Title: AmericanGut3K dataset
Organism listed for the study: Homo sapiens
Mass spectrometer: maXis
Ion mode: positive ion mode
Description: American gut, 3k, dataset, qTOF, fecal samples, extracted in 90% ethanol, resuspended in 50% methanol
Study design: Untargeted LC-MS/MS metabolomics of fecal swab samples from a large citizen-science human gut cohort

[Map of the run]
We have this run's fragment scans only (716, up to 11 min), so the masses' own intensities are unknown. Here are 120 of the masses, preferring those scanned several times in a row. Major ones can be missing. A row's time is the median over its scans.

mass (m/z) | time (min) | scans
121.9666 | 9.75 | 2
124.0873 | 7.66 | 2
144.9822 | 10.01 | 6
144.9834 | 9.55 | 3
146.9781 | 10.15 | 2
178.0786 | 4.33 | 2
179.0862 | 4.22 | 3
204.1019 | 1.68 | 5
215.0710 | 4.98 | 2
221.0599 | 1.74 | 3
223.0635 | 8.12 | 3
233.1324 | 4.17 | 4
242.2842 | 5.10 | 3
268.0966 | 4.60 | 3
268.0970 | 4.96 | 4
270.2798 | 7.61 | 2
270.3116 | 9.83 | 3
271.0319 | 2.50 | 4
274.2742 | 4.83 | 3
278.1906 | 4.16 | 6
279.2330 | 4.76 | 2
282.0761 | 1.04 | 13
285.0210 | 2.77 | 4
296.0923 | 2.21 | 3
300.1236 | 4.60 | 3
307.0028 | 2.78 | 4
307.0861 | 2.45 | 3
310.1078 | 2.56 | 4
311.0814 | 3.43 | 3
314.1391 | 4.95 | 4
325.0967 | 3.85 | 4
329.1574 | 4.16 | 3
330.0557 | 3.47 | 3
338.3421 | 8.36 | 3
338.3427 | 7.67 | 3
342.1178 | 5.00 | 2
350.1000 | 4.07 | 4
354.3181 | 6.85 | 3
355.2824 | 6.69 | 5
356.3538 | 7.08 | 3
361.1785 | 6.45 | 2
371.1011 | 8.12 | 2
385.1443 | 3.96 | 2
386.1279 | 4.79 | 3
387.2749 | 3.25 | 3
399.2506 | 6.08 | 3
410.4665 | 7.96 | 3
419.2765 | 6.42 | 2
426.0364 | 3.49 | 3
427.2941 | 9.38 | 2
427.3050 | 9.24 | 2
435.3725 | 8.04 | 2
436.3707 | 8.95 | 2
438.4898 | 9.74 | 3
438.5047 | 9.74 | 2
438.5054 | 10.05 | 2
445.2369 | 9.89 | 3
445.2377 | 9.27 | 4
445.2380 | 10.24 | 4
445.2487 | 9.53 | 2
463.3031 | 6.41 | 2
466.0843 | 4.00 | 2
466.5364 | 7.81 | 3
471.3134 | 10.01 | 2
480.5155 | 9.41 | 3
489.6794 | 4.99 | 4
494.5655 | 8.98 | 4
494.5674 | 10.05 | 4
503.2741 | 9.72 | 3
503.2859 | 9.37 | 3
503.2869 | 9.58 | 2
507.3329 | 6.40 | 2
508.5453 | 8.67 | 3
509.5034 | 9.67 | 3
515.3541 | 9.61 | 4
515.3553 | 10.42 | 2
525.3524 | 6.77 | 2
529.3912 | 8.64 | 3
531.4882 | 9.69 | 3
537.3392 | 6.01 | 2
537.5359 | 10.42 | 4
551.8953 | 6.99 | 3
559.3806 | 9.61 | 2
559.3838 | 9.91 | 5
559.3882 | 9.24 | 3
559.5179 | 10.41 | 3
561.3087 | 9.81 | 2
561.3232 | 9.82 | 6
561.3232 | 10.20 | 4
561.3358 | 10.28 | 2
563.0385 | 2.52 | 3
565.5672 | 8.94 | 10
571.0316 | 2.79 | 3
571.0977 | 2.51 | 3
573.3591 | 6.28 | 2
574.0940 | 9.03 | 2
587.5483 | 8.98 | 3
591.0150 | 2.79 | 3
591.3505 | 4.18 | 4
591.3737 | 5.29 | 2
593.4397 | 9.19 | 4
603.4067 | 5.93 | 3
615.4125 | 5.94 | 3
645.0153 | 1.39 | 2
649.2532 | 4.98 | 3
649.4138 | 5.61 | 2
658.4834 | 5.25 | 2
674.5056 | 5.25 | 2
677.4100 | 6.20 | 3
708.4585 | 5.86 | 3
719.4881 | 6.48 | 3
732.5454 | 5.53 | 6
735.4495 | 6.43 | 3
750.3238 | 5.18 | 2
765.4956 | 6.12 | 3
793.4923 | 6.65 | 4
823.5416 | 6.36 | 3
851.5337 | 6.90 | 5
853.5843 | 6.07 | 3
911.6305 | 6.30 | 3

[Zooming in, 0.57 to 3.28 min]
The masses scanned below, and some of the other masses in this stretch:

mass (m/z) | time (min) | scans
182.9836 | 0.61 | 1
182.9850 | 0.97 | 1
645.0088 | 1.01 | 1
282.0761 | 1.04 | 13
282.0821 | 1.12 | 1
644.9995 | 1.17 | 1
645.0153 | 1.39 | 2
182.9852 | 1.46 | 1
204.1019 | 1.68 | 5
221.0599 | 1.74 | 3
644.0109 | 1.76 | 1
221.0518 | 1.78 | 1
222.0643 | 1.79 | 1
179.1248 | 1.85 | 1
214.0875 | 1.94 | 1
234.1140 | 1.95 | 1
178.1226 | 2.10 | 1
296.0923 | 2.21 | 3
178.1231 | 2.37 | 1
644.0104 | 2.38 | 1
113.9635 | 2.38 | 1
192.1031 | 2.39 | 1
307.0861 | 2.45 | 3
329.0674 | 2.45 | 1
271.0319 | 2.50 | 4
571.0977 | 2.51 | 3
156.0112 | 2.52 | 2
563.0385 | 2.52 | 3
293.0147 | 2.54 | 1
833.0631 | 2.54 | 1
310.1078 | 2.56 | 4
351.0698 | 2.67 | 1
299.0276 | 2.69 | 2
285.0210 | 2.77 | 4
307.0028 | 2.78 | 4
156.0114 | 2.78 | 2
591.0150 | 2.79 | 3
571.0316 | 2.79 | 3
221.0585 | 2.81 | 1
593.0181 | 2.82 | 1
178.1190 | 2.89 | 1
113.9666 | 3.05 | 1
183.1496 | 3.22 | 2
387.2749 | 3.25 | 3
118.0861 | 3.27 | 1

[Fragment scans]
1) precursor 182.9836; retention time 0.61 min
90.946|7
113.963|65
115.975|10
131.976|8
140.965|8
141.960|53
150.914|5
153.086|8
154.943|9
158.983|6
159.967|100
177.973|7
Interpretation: Likely inorganic or metal-containing ion. Estimated probability 0.80.

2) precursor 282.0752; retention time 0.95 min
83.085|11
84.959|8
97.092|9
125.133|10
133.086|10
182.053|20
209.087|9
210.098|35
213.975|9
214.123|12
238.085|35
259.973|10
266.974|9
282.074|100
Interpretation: Tentative composition C16H12NO4+. This scan alone may not settle the call.

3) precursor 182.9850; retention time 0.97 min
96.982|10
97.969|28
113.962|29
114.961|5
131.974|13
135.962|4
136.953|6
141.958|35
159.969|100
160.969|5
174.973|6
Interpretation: Likely inorganic or metal-containing ion. Estimated probability 0.80.

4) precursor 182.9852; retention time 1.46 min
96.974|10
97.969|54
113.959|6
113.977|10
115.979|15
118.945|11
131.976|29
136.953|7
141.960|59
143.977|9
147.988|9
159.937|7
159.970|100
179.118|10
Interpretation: Likely inorganic or metal-containing ion. Estimated probability 0.80.

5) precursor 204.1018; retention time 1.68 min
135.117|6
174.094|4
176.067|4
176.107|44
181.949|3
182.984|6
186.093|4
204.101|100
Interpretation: Likely formula C12H13NO2 ([M+H]+, ion C12H14NO2+). Estimated probability 0.91.
Annotated peaks:
  m/z 204.101 C12H14NO2+ (precursor)
  m/z 176.107 C11H14NO+ (loss of CO)
Candidates for C12H13NO2 [M+H]+, with the chance of each:
  1-ethyl-5,7-dimethylindole-2,3-dione, CCN1C(=O)C(=O)c2cc(C)cc(C)c21, p=0.11
  3-methyl-4-(2-oxopyrrolidin-1-yl)benzaldehyde, Cc1cc(C=O)ccc1N1CCCC1=O, p=0.03
  5,6-diethyl-1H-indole-2,3-dione, CCc1cc2c(cc1CC)C(=O)C(=O)N2, p=0.03
  something else, p=0.83

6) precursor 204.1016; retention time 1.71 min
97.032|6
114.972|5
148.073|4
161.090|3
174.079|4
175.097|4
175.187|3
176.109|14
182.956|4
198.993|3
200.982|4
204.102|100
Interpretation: Ion formula C12H14NO2+; adduct and structure open. This scan alone may not settle the call.

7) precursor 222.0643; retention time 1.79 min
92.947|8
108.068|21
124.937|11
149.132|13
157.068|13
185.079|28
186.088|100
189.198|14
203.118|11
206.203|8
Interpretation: Losses from the precursor: HCl to 186.088. Formula: undetermined. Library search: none.

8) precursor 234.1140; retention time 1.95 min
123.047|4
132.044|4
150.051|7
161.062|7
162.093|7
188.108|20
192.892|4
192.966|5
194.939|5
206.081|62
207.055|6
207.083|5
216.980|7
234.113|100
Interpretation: Tentative composition C13H16NO3+. This scan alone may not settle the call. Estimated probability 0.65.
Annotated peaks:
  m/z 234.113 C13H16NO3+ (precursor)
  m/z 206.081 C11H12NO3+ (loss of C2H4)
  m/z 188.108 C12H14NO+ (loss of CH2O2)
  m/z 132.044 C8H6NO+

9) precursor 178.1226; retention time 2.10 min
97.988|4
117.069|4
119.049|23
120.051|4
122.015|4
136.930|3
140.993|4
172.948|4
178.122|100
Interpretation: Ion formula C11H16NO+; adduct and structure open. Estimated probability 0.96.
Annotated peaks:
  m/z 178.122 C11H16NO+ (precursor)
  m/z 119.049 C8H7O+ (loss of C3H9N)
  m/z 117.069 C9H9+ (loss of C2H7NO)

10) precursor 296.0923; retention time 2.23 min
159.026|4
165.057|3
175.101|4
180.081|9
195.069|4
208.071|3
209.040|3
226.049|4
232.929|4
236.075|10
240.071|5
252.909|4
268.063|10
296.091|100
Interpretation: Tentative composition C17H14NO4+. This scan alone may not settle the call.

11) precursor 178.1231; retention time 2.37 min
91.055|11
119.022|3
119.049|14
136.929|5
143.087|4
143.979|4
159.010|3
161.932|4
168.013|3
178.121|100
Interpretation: Losses from the precursor: C3H9N to 119.049. Small ions: 91.055 C7H7+. Often a marker: 91.055 (benzyl or tropylium); isomers are possible. Formula: undetermined. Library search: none.

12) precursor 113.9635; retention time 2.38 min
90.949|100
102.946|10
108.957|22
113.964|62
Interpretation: Reads as iron adduct ion (FeC2H4NO+). This scan alone may not settle the call. Estimated probability 0.93.

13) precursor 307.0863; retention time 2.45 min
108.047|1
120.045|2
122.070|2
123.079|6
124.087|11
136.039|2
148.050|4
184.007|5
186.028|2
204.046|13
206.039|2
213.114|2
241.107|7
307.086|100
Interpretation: [M+H]+ of C13H14N4O3S, probably Cc1cc(C)nc(NS(=O)(=O)c2ccc(NC=O)cc2)n1. Estimated probability 0.71. Class: Benzene and substituted derivatives.
Annotated peaks:
  m/z 307.086 C13H15N4O3S+ (precursor)
  m/z 241.107 C13H13N4O+ (loss of H2O2S)
  m/z 213.114 C12H13N4+ (loss of CH2O3S)
  m/z 206.039 C11H10O2S+•
  m/z 204.046 C9H8N4S+•
  m/z 184.007 C7H6NO3S+
  m/z 148.050 C7H6N3O+
  m/z 136.039 C7H6NO2+
  m/z 124.087 C6H10N3+
  m/z 123.079 C6H9N3+•
  m/z 120.045 C7H6NO+
  m/z 108.047 C3H10NOS+
Candidates for C13H14N4O3S [M+H]+, with the chance of each:
  Cc1cc(C)nc(NS(=O)(=O)c2ccc(NC=O)cc2)n1, p=0.71
  something else, p=0.29

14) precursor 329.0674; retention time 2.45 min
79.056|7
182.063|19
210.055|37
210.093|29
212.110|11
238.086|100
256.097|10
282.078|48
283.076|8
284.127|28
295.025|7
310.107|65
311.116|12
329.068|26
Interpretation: Elutes with scan 13, and the two masses fit one molecule, C13H14N4O3S, as [M+H]+ there and [M+Na]+ here. So this ion is probably C13H14N4NaO3S+.

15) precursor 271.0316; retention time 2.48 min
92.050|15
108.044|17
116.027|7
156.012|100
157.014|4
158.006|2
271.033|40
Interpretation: [M+H]+ of sulfamethizole (C9H10N4O2S2); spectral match. Cc1nnc(NS(=O)(=O)c2ccc(N)cc2)s1.
Annotated peaks:
  m/z 271.033 C9H11N4O2S2+ (precursor)
  m/z 156.012 C6H6NO2S+
  m/z 116.027 C3H6N3S+
  m/z 108.044 C6H6NO+
  m/z 92.050 C6H6N+

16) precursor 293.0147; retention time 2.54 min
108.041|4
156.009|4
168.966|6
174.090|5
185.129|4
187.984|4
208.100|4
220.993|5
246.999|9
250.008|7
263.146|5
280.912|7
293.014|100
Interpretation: Appears at about the same time as scan 15, and the two masses fit one molecule, C9H10N4O2S2, as [M+H]+ there and [M+Na]+ here. So this ion is probably C9H10N4NaO2S2+.

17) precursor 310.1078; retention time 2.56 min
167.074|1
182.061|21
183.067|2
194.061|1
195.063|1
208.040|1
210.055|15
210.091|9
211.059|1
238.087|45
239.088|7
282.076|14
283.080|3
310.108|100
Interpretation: Tentative composition C18H16NO4+. Estimated probability 0.58.
Annotated peaks:
  m/z 310.108 C18H16NO4+ (precursor)
  m/z 282.076 C16H12NO4+ (loss of C2H4)
  m/z 238.087 C15H12NO2+ (loss of C3H4O2)
  m/z 210.091 C14H12NO+
  m/z 210.055 C13H8NO2+
  m/z 182.061 C12H8NO+

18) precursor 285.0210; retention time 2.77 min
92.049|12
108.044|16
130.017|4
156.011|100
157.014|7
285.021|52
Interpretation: [M+H]+, C10H9ClN4O2S, Nc1ccc(S(=O)(=O)Nc2ccc(Cl)nn2)cc1, Sulfachloropyridazine [level 2] The isomer Sulfaclozine (Nc1ccc(S(=O)(=O)Nc2cncc(Cl)n2)cc1) fits about as well.
Annotated peaks:
  m/z 285.021 C10H10ClN4O2S+ (precursor)
  m/z 156.011 C6H6NO2S+
  m/z 130.017 C4H5ClN3+
  m/z 108.044 C6H6NO+
  m/z 92.049 C6H6N+

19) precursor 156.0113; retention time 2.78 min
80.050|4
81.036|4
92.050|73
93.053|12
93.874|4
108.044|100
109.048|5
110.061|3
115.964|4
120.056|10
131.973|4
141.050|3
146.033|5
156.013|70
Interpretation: Formula candidates: C6H6NO2S+, score 0.83. If C6H6NO2S+: assigned product ions: 108.044 C6H6NO+, 92.050 C6H6N+. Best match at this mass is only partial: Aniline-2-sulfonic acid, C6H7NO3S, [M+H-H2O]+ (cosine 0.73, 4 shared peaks).

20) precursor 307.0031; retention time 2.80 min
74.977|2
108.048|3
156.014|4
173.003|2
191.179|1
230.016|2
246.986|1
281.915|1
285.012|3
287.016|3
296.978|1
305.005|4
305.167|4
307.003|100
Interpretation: Elutes with scan 18, and together they fit one molecule, C10H9ClN4O2S, as [M+H]+ there and [M+Na]+ here. That would make the ion C10H9ClN4NaO2S+.

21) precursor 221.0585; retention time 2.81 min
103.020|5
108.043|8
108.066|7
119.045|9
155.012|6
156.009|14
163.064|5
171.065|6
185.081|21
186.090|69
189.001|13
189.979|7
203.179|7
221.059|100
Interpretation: Tentative composition C10H10ClN4+. Estimated probability 0.55.
Annotated peaks:
  m/z 221.059 C10H10ClN4+ (precursor)
  m/z 186.090 C10H10N4+•
  m/z 185.081 C10H9N4+ (loss of HCl)
  m/z 155.012 C5H4ClN4+ (loss of C5H6)
  m/z 108.043 C4H4N4+•

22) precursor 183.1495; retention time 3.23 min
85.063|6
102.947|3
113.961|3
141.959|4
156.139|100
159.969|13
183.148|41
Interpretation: Likely formula C10H18N2O ([M+H]+, ion C10H19N2O+). This scan alone may not settle the call. Estimated probability 0.88.
Annotated peaks:
  m/z 183.148 C10H19N2O+ (precursor)
  m/z 156.139 C9H18NO+ (loss of HCN)

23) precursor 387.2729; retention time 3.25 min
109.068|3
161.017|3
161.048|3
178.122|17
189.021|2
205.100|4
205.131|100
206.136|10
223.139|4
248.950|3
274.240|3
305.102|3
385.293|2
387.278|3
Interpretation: Comes out with scan 22, and together they fit one molecule, C10H18N2O, as [M+H]+ there and [2M+Na]+ here. That would make the ion C20H36N4NaO2+.
Annotated peaks:
  m/z 205.131 C10H18N2NaO+
  m/z 178.122 C11H16NO+

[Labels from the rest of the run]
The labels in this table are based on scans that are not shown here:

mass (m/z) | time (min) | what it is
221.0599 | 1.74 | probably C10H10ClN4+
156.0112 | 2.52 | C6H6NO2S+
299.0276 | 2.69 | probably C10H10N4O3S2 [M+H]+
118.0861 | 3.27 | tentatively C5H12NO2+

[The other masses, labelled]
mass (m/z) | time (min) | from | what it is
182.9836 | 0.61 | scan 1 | probably an inorganic or metal-containing ion
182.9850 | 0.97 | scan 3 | probably an inorganic or metal-containing ion
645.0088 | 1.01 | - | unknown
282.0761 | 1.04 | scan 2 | tentatively C16H12NO4+
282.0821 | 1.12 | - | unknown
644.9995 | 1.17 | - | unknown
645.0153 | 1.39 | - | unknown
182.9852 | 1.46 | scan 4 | probably an inorganic or metal-containing ion
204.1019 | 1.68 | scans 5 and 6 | probably C12H13NO2 [M+H]+
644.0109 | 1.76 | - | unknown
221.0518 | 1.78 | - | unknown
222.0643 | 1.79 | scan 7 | unknown
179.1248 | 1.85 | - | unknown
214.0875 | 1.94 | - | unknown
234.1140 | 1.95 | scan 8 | tentatively C13H16NO3+
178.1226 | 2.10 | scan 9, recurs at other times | C11H16NO+ (perhaps background, or a peak's tail)
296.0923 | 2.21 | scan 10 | tentatively C17H14NO4+
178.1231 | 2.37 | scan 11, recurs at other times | unknown (perhaps background, or a peak's tail)
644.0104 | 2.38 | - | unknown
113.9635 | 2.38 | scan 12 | probably an iron adduct ion
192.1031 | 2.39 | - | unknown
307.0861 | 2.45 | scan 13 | likely Cc1cc(C)nc(NS(=O)(=O)c2ccc(NC=O)cc2)n1, C13H14N4O3S [M+H]+
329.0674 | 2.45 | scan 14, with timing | probably [M+Na]+ of the molecule that gives 307.0861 (likely Cc1cc(C)nc(NS(=O)(=O)c2ccc(NC=O)cc2)n1)
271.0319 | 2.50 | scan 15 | putatively sulfamethizole, C9H10N4O2S2 [M+H]+, often an added standard
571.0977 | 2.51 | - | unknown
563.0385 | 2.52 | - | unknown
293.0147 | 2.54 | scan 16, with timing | probably [M+Na]+ of the molecule that gives 271.0319 (putatively sulfamethizole), often an added standard
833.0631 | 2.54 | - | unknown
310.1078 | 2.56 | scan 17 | tentatively C18H16NO4+
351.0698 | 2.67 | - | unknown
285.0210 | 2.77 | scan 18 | putatively Sulfachloropyridazine or an isomer, C10H9ClN4O2S [M+H]+, often an added standard
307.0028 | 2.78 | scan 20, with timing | probably [M+Na]+ of the molecule that gives 285.0210 (putatively Sulfachloropyridazine or an isomer), often an added standard
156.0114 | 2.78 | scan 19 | unknown
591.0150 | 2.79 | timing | probably [2M+Na]+ of the molecule that gives 285.0210 (putatively Sulfachloropyridazine or an isomer), often an added standard
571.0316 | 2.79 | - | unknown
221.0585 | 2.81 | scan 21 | tentatively C10H10ClN4+
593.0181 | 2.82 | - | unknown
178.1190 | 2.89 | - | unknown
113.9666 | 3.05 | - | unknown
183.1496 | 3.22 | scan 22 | probably C10H18N2O [M+H]+
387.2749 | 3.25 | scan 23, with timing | probably [2M+Na]+ of the molecule that gives 183.1496 (C10H18N2O)

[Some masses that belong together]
- At 2.45 min, 2 masses probably come from one molecule, likely Cc1cc(C)nc(NS(=O)(=O)c2ccc(NC=O)cc2)n1 (C13H14N4O3S): 307.0861 [M+H]+ and 329.0674 [M+Na]+.
- At 2.50 min, 2 masses probably come from one molecule, putatively sulfamethizole (C9H10N4O2S2), often an added standard: 271.0319 [M+H]+ and 293.0147 [M+Na]+.
- At 2.77 min, 3 masses probably come from one molecule, putatively Sulfachloropyridazine or an isomer (C10H9ClN4O2S), often an added standard: 285.0210 [M+H]+, 307.0028 [M+Na]+ and 591.0150 [2M+Na]+.
- At 3.22 min, 2 masses probably come from one molecule, C10H18N2O: 183.1496 [M+H]+ and 387.2749 [2M+Na]+.